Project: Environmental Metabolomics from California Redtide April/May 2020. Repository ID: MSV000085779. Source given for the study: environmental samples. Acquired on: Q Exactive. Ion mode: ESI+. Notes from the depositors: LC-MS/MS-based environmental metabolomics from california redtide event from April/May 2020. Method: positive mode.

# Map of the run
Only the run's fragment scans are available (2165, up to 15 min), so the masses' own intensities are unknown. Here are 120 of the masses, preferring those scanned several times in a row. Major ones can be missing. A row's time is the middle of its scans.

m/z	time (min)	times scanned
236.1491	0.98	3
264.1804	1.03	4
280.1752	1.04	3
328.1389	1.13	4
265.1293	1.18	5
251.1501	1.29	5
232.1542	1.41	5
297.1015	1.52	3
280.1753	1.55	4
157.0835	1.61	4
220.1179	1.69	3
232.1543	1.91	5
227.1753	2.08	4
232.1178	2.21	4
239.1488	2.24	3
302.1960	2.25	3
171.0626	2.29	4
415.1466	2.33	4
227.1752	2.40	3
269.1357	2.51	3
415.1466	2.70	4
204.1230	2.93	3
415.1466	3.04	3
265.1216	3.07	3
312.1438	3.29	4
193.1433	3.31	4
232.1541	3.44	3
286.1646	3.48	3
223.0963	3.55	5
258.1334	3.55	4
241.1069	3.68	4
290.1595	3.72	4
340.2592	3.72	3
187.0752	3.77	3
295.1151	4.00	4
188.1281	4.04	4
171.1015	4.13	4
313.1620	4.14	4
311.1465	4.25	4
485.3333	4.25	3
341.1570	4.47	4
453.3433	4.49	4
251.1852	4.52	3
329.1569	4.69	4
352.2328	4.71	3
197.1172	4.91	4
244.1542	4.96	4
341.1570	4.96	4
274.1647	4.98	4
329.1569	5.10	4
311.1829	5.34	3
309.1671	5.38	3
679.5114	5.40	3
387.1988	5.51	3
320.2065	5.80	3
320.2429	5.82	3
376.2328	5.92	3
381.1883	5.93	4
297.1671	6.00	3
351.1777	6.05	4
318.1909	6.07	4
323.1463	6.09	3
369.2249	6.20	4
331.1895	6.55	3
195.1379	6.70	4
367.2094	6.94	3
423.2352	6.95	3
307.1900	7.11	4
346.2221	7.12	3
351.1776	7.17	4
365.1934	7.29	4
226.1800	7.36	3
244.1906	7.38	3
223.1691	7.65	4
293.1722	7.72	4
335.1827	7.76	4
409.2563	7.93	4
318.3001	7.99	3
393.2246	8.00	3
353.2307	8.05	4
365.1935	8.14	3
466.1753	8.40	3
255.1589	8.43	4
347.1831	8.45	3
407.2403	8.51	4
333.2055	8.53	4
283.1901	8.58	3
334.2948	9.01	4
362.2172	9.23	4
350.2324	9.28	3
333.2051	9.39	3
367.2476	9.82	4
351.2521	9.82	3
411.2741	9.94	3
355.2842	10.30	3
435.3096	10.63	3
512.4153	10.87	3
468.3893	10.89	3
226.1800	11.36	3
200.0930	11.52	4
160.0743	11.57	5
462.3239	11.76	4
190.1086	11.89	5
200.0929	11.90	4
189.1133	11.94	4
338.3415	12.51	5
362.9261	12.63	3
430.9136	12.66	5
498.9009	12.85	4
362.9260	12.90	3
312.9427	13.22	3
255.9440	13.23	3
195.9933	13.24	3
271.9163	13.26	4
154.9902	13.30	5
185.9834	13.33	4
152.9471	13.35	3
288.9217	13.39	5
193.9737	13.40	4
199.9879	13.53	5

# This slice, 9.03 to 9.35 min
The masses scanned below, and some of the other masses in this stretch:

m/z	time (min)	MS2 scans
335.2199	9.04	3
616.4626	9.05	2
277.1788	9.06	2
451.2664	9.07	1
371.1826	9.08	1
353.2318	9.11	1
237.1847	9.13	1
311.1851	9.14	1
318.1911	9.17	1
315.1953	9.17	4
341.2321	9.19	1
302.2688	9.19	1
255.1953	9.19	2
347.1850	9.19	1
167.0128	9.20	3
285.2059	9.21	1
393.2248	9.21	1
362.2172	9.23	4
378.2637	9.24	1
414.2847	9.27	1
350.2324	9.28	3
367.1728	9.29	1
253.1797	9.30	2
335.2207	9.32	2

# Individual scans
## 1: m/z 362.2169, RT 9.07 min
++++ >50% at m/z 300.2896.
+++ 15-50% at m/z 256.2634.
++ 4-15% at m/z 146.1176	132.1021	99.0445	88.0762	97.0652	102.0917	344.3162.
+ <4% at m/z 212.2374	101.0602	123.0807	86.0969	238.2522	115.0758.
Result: Composition C17H32NO7+; not identified further. This scan alone may not settle the call.

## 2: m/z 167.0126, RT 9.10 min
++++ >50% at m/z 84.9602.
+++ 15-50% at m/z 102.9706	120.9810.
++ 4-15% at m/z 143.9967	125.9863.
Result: Likely inorganic or metal-containing ion. Confidence 0.80.

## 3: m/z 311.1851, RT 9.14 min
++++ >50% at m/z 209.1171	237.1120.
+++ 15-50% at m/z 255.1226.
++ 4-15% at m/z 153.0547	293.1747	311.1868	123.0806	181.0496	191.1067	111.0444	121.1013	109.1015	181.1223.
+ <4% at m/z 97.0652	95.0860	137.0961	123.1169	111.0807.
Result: C17H27O5+; most likely C17H26O5 as [M+H]+. No structure assigned. Confidence 0.87.
Assigned peaks: 311.1868 C17H27O5+ (precursor); 293.1747 C17H25O4+; 255.1226 C13H19O5+; 237.1120 C13H17O4+; 209.1171 C12H17O3+; 191.1067 C12H15O2+; 181.1223 C11H17O2+; 181.0496 C9H9O4+; 153.0547 C8H9O3+; 111.0444 C6H7O2+; 109.1015 C8H13+

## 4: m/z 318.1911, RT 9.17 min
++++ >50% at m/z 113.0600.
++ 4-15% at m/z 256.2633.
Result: Ion formula probably C15H28NO6+. Confidence 0.90.
Assigned peaks: 113.0600 C6H9O2+

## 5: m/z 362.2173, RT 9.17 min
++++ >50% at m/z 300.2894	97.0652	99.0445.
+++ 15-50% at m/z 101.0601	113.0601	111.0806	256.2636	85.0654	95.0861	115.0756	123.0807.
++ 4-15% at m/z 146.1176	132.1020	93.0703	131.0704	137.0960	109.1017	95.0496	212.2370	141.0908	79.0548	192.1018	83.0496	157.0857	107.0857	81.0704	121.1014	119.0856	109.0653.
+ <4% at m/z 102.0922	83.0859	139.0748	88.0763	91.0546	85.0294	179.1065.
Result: C17H32NO7+; most likely C17H28O7 as [M+NH4]+. No structure assigned. This scan alone may not settle the call. Confidence 0.75.
Assigned peaks: 212.2370 C14H30N+; 192.1018 C11H14NO2+; 157.0857 C8H13O3+; 141.0908 C8H13O2+; 131.0704 C6H11O3+; 119.0856 C9H11+; 115.0756 C6H11O2+; 113.0601 C6H9O2+; 111.0806 C7H11O+; 109.1017 C8H13+; 109.0653 C7H9O+; 107.0857 C8H11+; 101.0601 C5H9O2+; 99.0445 C5H7O2+; 97.0652 C6H9O+; 95.0861 C7H11+; 95.0496 C6H7O+; 93.0703 C7H9+; 85.0654 C5H9O+; 83.0496 C5H7O+; 81.0704 C6H9+; 79.0548 C6H7+

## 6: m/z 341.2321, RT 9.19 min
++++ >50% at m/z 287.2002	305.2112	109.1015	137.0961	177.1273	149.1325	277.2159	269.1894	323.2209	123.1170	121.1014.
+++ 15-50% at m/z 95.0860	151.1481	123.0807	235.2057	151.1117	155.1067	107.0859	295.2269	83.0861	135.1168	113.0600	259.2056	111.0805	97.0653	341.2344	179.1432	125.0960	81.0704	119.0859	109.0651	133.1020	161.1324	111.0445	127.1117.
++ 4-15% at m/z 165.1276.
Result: Composition C19H33O5+; not identified further. Confidence 0.99.
Assigned peaks: 341.2344 C19H33O5+ (precursor); 305.2112 C19H29O3+; 295.2269 C18H31O3+; 259.2056 C18H27O+; 235.2057 C16H27O+; 179.1432 C12H19O+; 177.1273 C12H17O+; 165.1276 C11H17O+; 161.1324 C12H17+; 155.1067 C9H15O2+; 151.1481 C11H19+; 151.1117 C10H15O+; 149.1325 C11H17+; 135.1168 C10H15+; 133.1020 C10H13+; 127.1117 C8H15O+; 125.0960 C8H13O+; 123.1170 C9H15+; 119.0859 C9H11+; 113.0600 C6H9O2+; 111.0805 C7H11O+; 111.0445 C6H7O2+; 109.1015 C8H13+; 109.0651 C7H9O+; 107.0859 C8H11+; 97.0653 C6H9O+; 95.0860 C7H11+; 83.0861 C6H11+; 81.0704 C6H9+

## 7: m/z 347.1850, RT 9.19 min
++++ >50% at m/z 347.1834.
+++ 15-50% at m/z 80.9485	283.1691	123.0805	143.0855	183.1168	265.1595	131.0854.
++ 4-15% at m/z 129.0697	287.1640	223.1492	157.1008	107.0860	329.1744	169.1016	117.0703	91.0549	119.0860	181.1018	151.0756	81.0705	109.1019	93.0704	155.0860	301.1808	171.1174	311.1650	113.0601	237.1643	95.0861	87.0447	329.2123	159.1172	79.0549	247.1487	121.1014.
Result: Mass differences fit 2 H2O to 311.1650, CH2O2 to 301.1808, C2H4O2 to 287.1640, CH2O2 + H2O to 283.1691. Fragments with one fitting formula: 171.1174 C13H15+, 169.1016 C13H13+, 159.1172 C12H15+, 155.0860 C12H11+, 143.0855 C11H11+, 131.0854 C10H11+, 119.0860 C9H11+, 117.0703 C9H9+, 113.0601 C6H9O2+, 109.1019 C8H13+, 107.0860 C8H11+, 95.0861 C7H11+, 93.0704 C7H9+, 91.0549 C7H7+, 87.0447 C4H7O2+, 81.0705 C6H9+, 79.0549 C6H7+.

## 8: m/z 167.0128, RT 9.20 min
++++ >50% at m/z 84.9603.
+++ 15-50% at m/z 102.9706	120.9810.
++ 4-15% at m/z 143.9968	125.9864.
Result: Likely inorganic or metal-containing ion. Confidence 0.80.

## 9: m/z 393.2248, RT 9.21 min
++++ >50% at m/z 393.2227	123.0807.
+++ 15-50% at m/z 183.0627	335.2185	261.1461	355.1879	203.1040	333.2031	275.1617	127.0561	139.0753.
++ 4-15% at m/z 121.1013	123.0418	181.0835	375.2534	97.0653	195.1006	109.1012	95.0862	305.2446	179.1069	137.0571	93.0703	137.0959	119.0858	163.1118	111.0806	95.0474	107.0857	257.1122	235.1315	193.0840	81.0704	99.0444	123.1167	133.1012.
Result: Fragments with one fitting formula: 163.1118 C11H15O+, 133.1012 C10H13+, 123.1167 C9H15+, 119.0858 C9H11+, 111.0806 C7H11O+, 109.1012 C8H13+, 107.0857 C8H11+, 99.0444 C5H7O2+, 97.0653 C6H9O+, 95.0862 C7H11+, 93.0703 C7H9+, 81.0704 C6H9+.

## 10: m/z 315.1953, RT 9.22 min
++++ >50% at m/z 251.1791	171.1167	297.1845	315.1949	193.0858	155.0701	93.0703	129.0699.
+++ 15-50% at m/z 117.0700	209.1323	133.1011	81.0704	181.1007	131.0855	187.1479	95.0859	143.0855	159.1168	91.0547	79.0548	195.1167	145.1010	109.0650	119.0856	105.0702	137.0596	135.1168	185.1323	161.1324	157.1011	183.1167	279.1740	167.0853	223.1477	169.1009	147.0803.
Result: Composition C20H27O3+; not identified further. Confidence 1.00.
Assigned peaks: 315.1949 C20H27O3+ (precursor); 209.1323 C16H17+; 195.1167 C15H15+; 193.0858 C11H13O3+; 187.1479 C14H19+; 185.1323 C14H17+; 183.1167 C14H15+; 181.1007 C14H13+; 171.1167 C13H15+; 169.1009 C13H13+; 167.0853 C13H11+; 161.1324 C12H17+; 159.1168 C12H15+; 157.1011 C12H13+; 155.0701 C8H11O3+; 147.0803 C10H11O+; 145.1010 C11H13+; 143.0855 C11H11+; 137.0596 C8H9O2+; 135.1168 C10H15+; 133.1011 C10H13+; 131.0855 C10H11+; 129.0699 C10H9+; 119.0856 C9H11+; 117.0700 C9H9+; 109.0650 C7H9O+; 105.0702 C8H9+; 95.0859 C7H11+; 93.0703 C7H9+; 91.0547 C7H7+; 81.0704 C6H9+; 79.0548 C6H7+

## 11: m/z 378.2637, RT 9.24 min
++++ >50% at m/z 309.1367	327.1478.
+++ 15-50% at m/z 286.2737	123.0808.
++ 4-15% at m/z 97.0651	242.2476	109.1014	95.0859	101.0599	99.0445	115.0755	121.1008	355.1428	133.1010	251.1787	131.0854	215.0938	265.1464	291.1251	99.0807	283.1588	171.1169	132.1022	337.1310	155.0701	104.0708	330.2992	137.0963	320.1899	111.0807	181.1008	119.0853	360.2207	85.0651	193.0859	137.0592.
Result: Composition C22H36NO4+; not identified further.

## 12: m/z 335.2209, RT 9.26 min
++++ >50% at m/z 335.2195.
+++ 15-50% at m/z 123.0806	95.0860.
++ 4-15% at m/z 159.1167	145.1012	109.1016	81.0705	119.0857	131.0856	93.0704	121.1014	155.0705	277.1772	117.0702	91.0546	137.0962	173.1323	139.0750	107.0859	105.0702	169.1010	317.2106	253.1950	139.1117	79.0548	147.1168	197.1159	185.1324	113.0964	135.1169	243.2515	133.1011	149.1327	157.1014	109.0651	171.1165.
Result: Mass differences fit H2O to 317.2106. Fragments with one fitting formula: 157.1014 C12H13+, 155.0705 C8H11O3+, 149.1327 C11H17+, 147.1168 C11H15+, 145.1012 C11H13+, 139.1117 C9H15O+, 135.1169 C10H15+, 133.1011 C10H13+, 131.0856 C10H11+, 119.0857 C9H11+, 117.0702 C9H9+, 113.0964 C7H13O+, 109.1016 C8H13+, 109.0651 C7H9O+, 107.0859 C8H11+, 105.0702 C8H9+, 95.0860 C7H11+, 93.0704 C7H9+, 91.0546 C7H7+, 81.0705 C6H9+, 79.0548 C6H7+.

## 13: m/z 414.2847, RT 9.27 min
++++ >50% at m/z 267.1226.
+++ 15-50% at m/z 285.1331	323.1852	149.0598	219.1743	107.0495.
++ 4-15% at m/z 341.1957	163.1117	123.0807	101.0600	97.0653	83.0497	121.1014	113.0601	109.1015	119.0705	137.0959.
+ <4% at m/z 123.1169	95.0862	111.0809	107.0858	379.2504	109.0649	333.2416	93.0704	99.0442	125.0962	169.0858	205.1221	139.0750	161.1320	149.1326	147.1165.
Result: Composition C22H40NO6+; not identified further. Some main peaks are unassigned, so the spectrum may be mixed.

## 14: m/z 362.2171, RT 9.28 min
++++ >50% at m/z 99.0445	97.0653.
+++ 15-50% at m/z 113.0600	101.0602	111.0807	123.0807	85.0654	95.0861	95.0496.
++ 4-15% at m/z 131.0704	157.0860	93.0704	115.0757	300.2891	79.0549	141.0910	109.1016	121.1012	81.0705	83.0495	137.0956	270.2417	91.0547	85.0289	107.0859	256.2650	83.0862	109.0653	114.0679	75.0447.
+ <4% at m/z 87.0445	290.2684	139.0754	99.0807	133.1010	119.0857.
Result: C17H32NO7+; most likely C17H28O7 as [M+NH4]+. No structure assigned. Confidence 0.77.
Assigned peaks: 157.0860 C8H13O3+; 141.0910 C8H13O2+; 131.0704 C6H11O3+; 115.0757 C6H11O2+; 113.0600 C6H9O2+; 111.0807 C7H11O+; 109.1016 C8H13+; 109.0653 C7H9O+; 107.0859 C8H11+; 101.0602 C5H9O2+; 99.0445 C5H7O2+; 97.0653 C6H9O+; 95.0861 C7H11+; 95.0496 C6H7O+; 93.0704 C7H9+; 91.0547 C7H7+; 85.0654 C5H9O+; 85.0289 C4H5O2+; 83.0862 C6H11+; 83.0495 C5H7O+; 81.0705 C6H9+; 79.0549 C6H7+; 75.0447 C3H7O2+

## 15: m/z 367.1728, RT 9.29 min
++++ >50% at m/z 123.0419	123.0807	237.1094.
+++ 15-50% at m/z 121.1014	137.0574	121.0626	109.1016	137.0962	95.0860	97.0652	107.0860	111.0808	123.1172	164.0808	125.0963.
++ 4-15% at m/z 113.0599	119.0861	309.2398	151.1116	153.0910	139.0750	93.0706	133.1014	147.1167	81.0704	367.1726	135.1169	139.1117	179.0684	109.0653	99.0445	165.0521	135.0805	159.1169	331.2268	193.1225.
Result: Elutes with scan 5, and the two masses fit one molecule, C17H28O7, as [M+NH4]+ there and [M+Na]+ here. So this ion is probably C17H28NaO7+.
Assigned peaks: 367.1726 C17H28NaO7+ (precursor); 193.1225 C12H17O2+; 179.0684 C8H12NaO3+; 165.0521 C7H10NaO3+; 159.1169 C12H15+; 153.0910 C9H13O2+; 151.1116 C10H15O+; 147.1167 C11H15+; 139.1117 C9H15O+; 139.0750 C8H11O2+; 137.0574 C6H10NaO2+; 135.1169 C10H15+; 135.0805 C9H11O+; 133.1014 C10H13+; 125.0963 C8H13O+; 123.1172 C9H15+; 123.0419 C5H8NaO2+; 121.0626 C6H10NaO+; 119.0861 C9H11+; 113.0599 C6H9O2+; 111.0808 C7H11O+; 109.1016 C8H13+; 109.0653 C7H9O+; 107.0860 C8H11+; 99.0445 C5H7O2+; 97.0652 C6H9O+; 95.0860 C7H11+; 93.0706 C7H9+; 81.0704 C6H9+

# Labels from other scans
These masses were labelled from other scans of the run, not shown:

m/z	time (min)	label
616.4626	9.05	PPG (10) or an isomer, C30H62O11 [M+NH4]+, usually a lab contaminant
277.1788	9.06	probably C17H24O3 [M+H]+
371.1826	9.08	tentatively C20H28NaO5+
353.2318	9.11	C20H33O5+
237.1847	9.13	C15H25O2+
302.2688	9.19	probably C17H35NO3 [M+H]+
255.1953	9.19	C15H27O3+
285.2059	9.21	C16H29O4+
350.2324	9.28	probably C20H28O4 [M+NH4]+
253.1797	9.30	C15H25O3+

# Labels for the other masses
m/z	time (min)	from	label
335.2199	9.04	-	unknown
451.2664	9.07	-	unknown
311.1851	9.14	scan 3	probably C17H26O5 [M+H]+
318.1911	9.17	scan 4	tentatively C15H28NO6+
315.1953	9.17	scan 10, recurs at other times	C20H27O3+ (perhaps background, or a peak's tail)
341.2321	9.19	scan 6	C19H33O5+
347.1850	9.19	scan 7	unknown
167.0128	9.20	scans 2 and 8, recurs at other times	probably an inorganic or metal-containing ion (perhaps background, or a peak's tail)
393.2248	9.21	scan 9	unknown
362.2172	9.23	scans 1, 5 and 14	probably C17H28O7 [M+NH4]+
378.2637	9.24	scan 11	probably C22H36NO4+
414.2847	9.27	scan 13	probably C22H40NO6+ (the spectrum may be mixed)
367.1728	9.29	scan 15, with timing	probably [M+Na]+ of the molecule that gives 362.2172 (C17H28O7)
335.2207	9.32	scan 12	unknown

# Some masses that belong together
- At 9.23 min, 2 masses probably come from one molecule, C17H28O7: 362.2172 [M+NH4]+ and 367.1728 [M+Na]+.